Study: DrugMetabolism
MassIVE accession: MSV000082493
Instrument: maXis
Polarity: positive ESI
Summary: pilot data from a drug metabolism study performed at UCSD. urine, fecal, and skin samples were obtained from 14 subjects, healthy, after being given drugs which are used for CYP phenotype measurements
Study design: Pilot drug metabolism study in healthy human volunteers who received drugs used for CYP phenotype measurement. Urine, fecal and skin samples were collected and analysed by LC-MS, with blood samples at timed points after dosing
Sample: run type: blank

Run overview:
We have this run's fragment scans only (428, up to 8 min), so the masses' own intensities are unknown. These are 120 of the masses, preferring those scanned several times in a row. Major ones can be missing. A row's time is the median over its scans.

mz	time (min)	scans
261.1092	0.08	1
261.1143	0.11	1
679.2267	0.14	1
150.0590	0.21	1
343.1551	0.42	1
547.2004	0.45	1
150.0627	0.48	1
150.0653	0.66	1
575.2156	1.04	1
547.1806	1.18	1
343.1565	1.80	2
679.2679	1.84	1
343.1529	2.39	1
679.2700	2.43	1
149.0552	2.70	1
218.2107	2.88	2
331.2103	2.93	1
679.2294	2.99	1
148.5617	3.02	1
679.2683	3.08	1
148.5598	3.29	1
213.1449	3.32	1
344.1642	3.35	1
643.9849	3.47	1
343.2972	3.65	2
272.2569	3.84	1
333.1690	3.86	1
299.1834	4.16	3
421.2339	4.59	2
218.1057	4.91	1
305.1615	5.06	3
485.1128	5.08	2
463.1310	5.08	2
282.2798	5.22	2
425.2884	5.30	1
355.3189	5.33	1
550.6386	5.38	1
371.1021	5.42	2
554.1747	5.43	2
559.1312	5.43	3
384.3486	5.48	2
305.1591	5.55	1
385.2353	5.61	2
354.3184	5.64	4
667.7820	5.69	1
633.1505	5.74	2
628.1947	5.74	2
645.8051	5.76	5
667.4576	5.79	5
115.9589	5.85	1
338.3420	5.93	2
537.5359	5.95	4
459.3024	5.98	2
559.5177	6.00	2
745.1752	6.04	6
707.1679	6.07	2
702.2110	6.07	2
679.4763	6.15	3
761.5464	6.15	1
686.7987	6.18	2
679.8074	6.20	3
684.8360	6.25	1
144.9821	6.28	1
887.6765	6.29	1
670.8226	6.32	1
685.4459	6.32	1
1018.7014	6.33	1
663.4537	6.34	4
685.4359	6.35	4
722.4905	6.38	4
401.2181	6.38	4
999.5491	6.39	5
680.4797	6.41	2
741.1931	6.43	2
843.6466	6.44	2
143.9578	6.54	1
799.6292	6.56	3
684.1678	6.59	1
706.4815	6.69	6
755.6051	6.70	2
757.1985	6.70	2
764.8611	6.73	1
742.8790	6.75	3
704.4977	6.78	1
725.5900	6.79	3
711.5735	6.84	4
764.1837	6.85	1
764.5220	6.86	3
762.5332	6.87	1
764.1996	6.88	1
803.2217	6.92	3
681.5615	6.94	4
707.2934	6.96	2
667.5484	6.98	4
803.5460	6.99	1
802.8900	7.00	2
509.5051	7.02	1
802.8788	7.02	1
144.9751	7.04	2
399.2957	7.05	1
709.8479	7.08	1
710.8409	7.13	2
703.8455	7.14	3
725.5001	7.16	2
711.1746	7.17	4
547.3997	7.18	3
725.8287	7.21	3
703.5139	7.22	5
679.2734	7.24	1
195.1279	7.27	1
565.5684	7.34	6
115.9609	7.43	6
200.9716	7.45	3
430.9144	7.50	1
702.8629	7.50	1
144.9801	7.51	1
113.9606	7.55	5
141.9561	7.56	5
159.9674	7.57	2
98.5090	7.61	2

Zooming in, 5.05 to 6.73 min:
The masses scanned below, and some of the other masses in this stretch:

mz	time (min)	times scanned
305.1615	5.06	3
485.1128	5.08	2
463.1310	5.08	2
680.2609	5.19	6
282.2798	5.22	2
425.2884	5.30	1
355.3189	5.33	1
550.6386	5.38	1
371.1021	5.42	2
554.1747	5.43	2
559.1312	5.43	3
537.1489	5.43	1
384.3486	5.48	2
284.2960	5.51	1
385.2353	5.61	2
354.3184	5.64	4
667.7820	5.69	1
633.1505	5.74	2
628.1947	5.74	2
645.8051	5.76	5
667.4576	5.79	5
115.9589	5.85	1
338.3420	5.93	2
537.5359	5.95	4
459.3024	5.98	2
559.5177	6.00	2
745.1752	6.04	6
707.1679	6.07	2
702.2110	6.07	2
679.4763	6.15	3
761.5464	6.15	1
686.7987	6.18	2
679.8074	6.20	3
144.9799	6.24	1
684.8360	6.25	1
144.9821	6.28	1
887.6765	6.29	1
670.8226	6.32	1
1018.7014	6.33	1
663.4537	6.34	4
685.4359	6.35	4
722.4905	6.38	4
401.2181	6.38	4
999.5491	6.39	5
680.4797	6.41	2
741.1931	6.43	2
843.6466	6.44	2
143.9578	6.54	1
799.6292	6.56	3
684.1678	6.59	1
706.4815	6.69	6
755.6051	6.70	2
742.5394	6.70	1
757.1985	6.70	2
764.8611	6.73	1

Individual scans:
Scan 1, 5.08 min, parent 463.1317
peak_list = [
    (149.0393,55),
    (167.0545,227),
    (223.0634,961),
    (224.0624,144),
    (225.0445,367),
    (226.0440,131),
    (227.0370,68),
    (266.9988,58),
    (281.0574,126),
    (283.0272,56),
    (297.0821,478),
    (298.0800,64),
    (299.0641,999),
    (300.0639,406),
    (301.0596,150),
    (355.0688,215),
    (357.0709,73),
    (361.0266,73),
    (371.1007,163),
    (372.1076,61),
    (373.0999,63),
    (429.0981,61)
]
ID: Likely siloxane background ion.

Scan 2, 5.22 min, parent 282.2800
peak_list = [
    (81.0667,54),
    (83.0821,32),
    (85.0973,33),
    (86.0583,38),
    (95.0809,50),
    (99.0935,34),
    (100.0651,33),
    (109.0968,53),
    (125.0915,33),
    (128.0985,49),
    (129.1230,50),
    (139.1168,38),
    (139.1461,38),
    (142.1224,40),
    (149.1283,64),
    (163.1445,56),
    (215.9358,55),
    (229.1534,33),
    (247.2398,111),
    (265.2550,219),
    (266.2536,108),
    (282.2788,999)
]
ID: Best ion formula, uncertain: C18H36NO+.

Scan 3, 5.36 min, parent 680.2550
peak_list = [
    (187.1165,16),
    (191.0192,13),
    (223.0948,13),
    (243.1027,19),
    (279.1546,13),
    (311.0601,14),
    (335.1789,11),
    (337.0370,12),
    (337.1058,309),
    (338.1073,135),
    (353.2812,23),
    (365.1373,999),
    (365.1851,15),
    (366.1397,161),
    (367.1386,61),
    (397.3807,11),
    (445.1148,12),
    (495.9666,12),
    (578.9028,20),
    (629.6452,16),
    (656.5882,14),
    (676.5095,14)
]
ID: Formula candidates: C32H42NO15+ 0.30. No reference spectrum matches.

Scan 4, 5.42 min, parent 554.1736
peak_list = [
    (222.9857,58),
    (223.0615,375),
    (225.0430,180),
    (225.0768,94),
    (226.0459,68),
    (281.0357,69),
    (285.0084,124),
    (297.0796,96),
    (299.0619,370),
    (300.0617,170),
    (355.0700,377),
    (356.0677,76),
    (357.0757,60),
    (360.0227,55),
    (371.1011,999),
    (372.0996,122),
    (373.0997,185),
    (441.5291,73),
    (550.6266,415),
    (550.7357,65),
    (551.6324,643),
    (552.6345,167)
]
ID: Likely siloxane background ion. This scan alone may not settle the call.

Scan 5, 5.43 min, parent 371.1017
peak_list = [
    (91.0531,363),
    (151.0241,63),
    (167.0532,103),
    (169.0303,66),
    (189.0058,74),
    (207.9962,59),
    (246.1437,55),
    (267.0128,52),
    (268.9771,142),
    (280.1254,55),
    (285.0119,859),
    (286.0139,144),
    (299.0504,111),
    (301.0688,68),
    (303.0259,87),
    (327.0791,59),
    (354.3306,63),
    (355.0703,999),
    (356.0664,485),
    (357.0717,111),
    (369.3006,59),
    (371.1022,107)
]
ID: Likely siloxane background ion.

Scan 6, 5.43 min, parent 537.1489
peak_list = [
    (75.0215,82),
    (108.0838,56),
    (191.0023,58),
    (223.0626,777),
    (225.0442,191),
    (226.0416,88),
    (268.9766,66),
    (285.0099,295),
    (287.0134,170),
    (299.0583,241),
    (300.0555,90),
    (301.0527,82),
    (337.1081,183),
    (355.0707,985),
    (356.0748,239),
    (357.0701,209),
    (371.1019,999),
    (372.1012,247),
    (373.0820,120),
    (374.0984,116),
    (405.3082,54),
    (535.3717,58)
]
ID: Likely siloxane background ion.

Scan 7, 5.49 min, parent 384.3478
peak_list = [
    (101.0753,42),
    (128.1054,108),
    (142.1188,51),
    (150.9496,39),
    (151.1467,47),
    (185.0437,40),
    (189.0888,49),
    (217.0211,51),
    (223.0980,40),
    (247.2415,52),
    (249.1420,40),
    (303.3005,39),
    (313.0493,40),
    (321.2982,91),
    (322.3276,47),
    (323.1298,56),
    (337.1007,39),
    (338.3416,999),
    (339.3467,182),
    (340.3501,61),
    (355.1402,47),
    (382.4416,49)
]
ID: Best ion formula, uncertain: C23H46NO3+.
Peaks:
  128.1054 C7H14NO+
  151.1467 C11H19+
  338.3416 C22H44NO+ (loss of CH2O2)

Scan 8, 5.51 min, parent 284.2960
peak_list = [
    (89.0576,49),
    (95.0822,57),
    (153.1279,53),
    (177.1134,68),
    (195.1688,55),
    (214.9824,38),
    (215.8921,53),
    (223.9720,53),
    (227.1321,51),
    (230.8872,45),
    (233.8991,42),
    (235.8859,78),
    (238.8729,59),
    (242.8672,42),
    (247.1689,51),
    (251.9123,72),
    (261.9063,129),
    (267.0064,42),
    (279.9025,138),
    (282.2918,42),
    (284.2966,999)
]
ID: Best ion formula, uncertain: C18H38NO+. This scan alone may not settle the call.

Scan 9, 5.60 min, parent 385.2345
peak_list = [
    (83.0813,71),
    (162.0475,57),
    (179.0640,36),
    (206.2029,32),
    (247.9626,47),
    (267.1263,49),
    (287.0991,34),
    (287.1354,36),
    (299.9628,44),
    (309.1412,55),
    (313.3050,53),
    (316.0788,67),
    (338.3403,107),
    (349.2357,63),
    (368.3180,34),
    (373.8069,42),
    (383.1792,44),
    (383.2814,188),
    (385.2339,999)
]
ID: Composition C22H34NaO4+; not identified further. Another ion of the same compound would help confirm this.

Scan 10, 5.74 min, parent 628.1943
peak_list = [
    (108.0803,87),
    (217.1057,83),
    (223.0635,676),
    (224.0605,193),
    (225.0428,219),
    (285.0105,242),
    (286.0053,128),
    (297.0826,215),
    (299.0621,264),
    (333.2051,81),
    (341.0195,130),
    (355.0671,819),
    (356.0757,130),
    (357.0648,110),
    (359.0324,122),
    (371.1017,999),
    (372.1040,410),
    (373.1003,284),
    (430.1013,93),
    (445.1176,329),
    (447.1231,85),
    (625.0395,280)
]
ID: Likely siloxane background ion.

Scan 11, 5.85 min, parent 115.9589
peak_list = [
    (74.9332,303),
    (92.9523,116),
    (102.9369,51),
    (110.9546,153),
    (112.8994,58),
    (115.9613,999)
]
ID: Likely inorganic or metal-containing ion.

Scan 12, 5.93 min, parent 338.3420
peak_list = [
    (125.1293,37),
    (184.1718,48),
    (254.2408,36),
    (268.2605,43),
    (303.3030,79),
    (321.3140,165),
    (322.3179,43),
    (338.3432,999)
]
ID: A weak lead: FA 22:1 amide, C22H43NO, [M+H]+.
Peaks:
  268.2605 C17H34NO+ (loss of C5H10)
  303.3030 C22H39+ (loss of H2O + NH3)
  321.3140 C22H41O+ (loss of NH3)
  338.3432 C22H44NO+ precursor

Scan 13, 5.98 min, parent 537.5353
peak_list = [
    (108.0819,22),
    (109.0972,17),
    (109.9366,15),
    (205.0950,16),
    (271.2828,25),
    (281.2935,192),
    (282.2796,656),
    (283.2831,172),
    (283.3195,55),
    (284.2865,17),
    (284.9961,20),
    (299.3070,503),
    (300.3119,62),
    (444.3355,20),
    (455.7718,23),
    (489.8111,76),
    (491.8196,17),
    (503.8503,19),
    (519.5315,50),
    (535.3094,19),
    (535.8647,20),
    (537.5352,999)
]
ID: [M+H]+ of C34H68N2O2; a weak lead is N-[2-(hexadecanoylamino)ethyl]hexadecanamide, CCCCCCCCCCCCCCCC(=O)NCCNC(=O)CCCCCCCCCCCCCCC or something close to it.
Peaks:
  281.2935 C18H37N2+
  282.2796 C18H36NO+
  299.3070 C18H39N2O+
  537.5352 C34H69N2O2+ precursor

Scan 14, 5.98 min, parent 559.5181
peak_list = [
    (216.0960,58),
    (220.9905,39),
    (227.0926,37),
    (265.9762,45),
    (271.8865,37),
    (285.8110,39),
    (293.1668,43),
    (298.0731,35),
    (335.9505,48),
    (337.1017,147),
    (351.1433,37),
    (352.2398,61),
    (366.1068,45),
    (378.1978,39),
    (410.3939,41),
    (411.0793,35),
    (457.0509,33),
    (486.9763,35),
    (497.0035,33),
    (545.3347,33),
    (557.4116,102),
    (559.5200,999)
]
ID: Appears at about the same time as scan 13, and together they fit one molecule, C34H68N2O2, as [M+H]+ there and [M+Na]+ here. The ion is then C34H68N2NaO2+.

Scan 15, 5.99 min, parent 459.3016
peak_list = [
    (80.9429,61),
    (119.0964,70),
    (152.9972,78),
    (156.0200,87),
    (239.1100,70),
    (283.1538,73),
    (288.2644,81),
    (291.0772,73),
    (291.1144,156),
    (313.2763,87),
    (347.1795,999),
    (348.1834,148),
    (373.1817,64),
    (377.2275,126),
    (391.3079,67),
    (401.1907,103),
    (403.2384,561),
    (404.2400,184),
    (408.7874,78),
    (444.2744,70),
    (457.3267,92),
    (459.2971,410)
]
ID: Composition C28H44O3P+; not identified further. This scan alone may not settle the call.

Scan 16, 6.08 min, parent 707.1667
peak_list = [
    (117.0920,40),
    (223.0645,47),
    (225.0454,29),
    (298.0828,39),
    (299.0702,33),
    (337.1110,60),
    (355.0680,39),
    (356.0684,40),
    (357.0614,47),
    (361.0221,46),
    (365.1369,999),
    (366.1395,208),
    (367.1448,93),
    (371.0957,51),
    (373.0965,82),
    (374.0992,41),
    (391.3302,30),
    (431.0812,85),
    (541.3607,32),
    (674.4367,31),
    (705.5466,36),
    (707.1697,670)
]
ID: Formula candidates: C32H35O16S+ 0.10. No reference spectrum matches.

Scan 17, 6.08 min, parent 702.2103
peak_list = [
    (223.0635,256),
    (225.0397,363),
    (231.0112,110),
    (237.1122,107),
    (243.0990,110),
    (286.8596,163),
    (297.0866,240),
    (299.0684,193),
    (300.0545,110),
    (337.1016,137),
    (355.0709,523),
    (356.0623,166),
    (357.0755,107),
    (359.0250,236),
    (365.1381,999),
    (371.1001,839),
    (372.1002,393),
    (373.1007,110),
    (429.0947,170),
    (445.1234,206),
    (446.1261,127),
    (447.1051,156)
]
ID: Likely siloxane background ion. This scan alone may not settle the call.

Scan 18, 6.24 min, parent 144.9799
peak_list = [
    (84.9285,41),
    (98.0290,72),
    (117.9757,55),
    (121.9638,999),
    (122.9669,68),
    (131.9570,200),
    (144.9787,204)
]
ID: Likely inorganic or metal-containing ion. This scan alone may not settle the call.

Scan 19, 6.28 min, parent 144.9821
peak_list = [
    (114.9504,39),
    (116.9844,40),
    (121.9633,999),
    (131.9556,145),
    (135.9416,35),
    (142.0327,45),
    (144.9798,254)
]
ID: Best ion formula, uncertain: C5H2N2NaS+. This scan alone may not settle the call. Much of the strong signal is not assigned to this ion.

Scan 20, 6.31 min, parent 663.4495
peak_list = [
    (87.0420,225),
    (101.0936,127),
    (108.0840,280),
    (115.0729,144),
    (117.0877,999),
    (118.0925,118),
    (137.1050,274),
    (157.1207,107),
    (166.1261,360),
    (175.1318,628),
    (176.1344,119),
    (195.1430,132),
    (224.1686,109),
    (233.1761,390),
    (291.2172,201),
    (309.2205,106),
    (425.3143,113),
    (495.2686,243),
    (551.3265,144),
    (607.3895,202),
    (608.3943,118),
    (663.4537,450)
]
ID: Composition C42H64O4P+; not identified further. This scan alone may not settle the call. Much of the strong signal is not assigned to this ion.

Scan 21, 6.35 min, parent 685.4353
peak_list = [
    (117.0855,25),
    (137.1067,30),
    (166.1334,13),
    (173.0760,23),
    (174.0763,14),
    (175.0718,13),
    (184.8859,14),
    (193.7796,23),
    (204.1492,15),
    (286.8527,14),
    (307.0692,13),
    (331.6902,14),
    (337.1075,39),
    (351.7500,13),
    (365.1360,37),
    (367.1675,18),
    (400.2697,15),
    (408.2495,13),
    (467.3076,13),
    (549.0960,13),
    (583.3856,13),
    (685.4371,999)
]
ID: Composition C42H63NaO4P+; not identified further. Another ion of the same compound would help confirm this.

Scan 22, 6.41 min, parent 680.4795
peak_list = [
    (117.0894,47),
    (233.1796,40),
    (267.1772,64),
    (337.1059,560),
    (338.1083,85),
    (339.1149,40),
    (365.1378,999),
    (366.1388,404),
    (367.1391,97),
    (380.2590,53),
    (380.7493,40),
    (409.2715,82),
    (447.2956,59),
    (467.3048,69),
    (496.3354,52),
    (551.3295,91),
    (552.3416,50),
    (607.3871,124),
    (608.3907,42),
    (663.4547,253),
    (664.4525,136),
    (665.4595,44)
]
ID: Best ion formula, uncertain: C42H67NO4P+. This scan alone may not settle the call.

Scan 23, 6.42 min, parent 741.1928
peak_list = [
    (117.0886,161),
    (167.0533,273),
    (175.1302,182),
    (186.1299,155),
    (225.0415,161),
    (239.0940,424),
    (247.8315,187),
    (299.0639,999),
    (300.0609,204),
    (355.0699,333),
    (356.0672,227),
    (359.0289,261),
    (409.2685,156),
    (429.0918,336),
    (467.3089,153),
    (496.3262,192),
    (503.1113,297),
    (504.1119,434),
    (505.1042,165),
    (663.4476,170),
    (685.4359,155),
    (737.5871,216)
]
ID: Likely siloxane background ion. This scan alone may not settle the call.

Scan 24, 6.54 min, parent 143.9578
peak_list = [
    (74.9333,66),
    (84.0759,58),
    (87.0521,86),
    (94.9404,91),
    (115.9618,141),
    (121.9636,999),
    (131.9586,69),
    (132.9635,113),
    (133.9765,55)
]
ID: Likely inorganic or metal-containing ion. This scan alone may not settle the call.

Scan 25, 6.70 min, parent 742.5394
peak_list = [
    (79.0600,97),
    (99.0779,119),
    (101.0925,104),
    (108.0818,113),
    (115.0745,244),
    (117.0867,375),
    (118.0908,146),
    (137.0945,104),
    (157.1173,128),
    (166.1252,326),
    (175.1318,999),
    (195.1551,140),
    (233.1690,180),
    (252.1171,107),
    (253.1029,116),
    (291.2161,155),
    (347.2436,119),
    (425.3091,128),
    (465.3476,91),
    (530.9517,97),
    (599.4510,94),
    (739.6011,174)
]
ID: Fragments with one fitting formula: 108.0818 C7H10N+. No formula scored well. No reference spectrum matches.

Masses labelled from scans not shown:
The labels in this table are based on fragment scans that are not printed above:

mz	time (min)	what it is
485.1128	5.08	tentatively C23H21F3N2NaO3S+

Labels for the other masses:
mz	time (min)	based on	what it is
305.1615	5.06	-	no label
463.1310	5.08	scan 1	probably a siloxane background ion
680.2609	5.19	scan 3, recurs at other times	no label (perhaps background, or a peak's tail)
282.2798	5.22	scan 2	tentatively C18H36NO+
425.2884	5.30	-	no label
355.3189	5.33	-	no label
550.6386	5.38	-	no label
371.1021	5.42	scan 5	probably a siloxane background ion
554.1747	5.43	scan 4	probably a siloxane background ion
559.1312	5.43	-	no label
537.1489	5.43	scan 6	probably a siloxane background ion
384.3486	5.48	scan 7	tentatively C23H46NO3+
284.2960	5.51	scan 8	tentatively C18H38NO+
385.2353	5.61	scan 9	probably C22H34NaO4+
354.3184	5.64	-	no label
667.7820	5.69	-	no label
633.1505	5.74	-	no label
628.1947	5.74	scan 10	probably a siloxane background ion
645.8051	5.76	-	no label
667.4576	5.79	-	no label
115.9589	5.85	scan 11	probably an inorganic or metal-containing ion
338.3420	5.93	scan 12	tentatively FA 22:1 amide, C22H43NO [M+H]+, usually a lab contaminant
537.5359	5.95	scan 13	tentatively N-[2-(hexadecanoylamino)ethyl]hexadecanamide or an isomer, C34H68N2O2 [M+H]+, usually a lab contaminant
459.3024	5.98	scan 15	probably C28H44O3P+
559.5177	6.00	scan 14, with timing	probably [M+Na]+ of the molecule that gives 537.5359 (tentatively N-[2-(hexadecanoylamino)ethyl]hexadecanamide or an isomer), usually a lab contaminant
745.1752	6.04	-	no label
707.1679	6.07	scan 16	no label
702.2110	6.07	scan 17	probably a siloxane background ion
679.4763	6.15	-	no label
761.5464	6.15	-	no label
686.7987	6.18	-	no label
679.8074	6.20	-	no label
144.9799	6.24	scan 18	probably an inorganic or metal-containing ion
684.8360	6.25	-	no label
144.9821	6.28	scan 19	tentatively C5H2N2NaS+ (the spectrum may be mixed)
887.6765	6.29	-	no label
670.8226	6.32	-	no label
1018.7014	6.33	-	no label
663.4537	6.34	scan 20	probably C42H64O4P+ (the spectrum may be mixed)
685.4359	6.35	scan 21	probably C42H63NaO4P+
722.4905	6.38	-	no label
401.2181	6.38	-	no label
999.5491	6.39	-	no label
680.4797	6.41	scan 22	tentatively C42H67NO4P+
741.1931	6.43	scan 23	probably a siloxane background ion
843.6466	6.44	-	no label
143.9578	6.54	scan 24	probably an inorganic or metal-containing ion
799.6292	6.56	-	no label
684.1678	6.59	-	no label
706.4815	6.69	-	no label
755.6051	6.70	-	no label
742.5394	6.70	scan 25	no label
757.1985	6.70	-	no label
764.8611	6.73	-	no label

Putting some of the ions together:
- At 5.95 min, 2 masses probably come from one molecule, tentatively N-[2-(hexadecanoylamino)ethyl]hexadecanamide or an isomer (C34H68N2O2), usually a lab contaminant: 537.5359 [M+H]+ and 559.5177 [M+Na]+.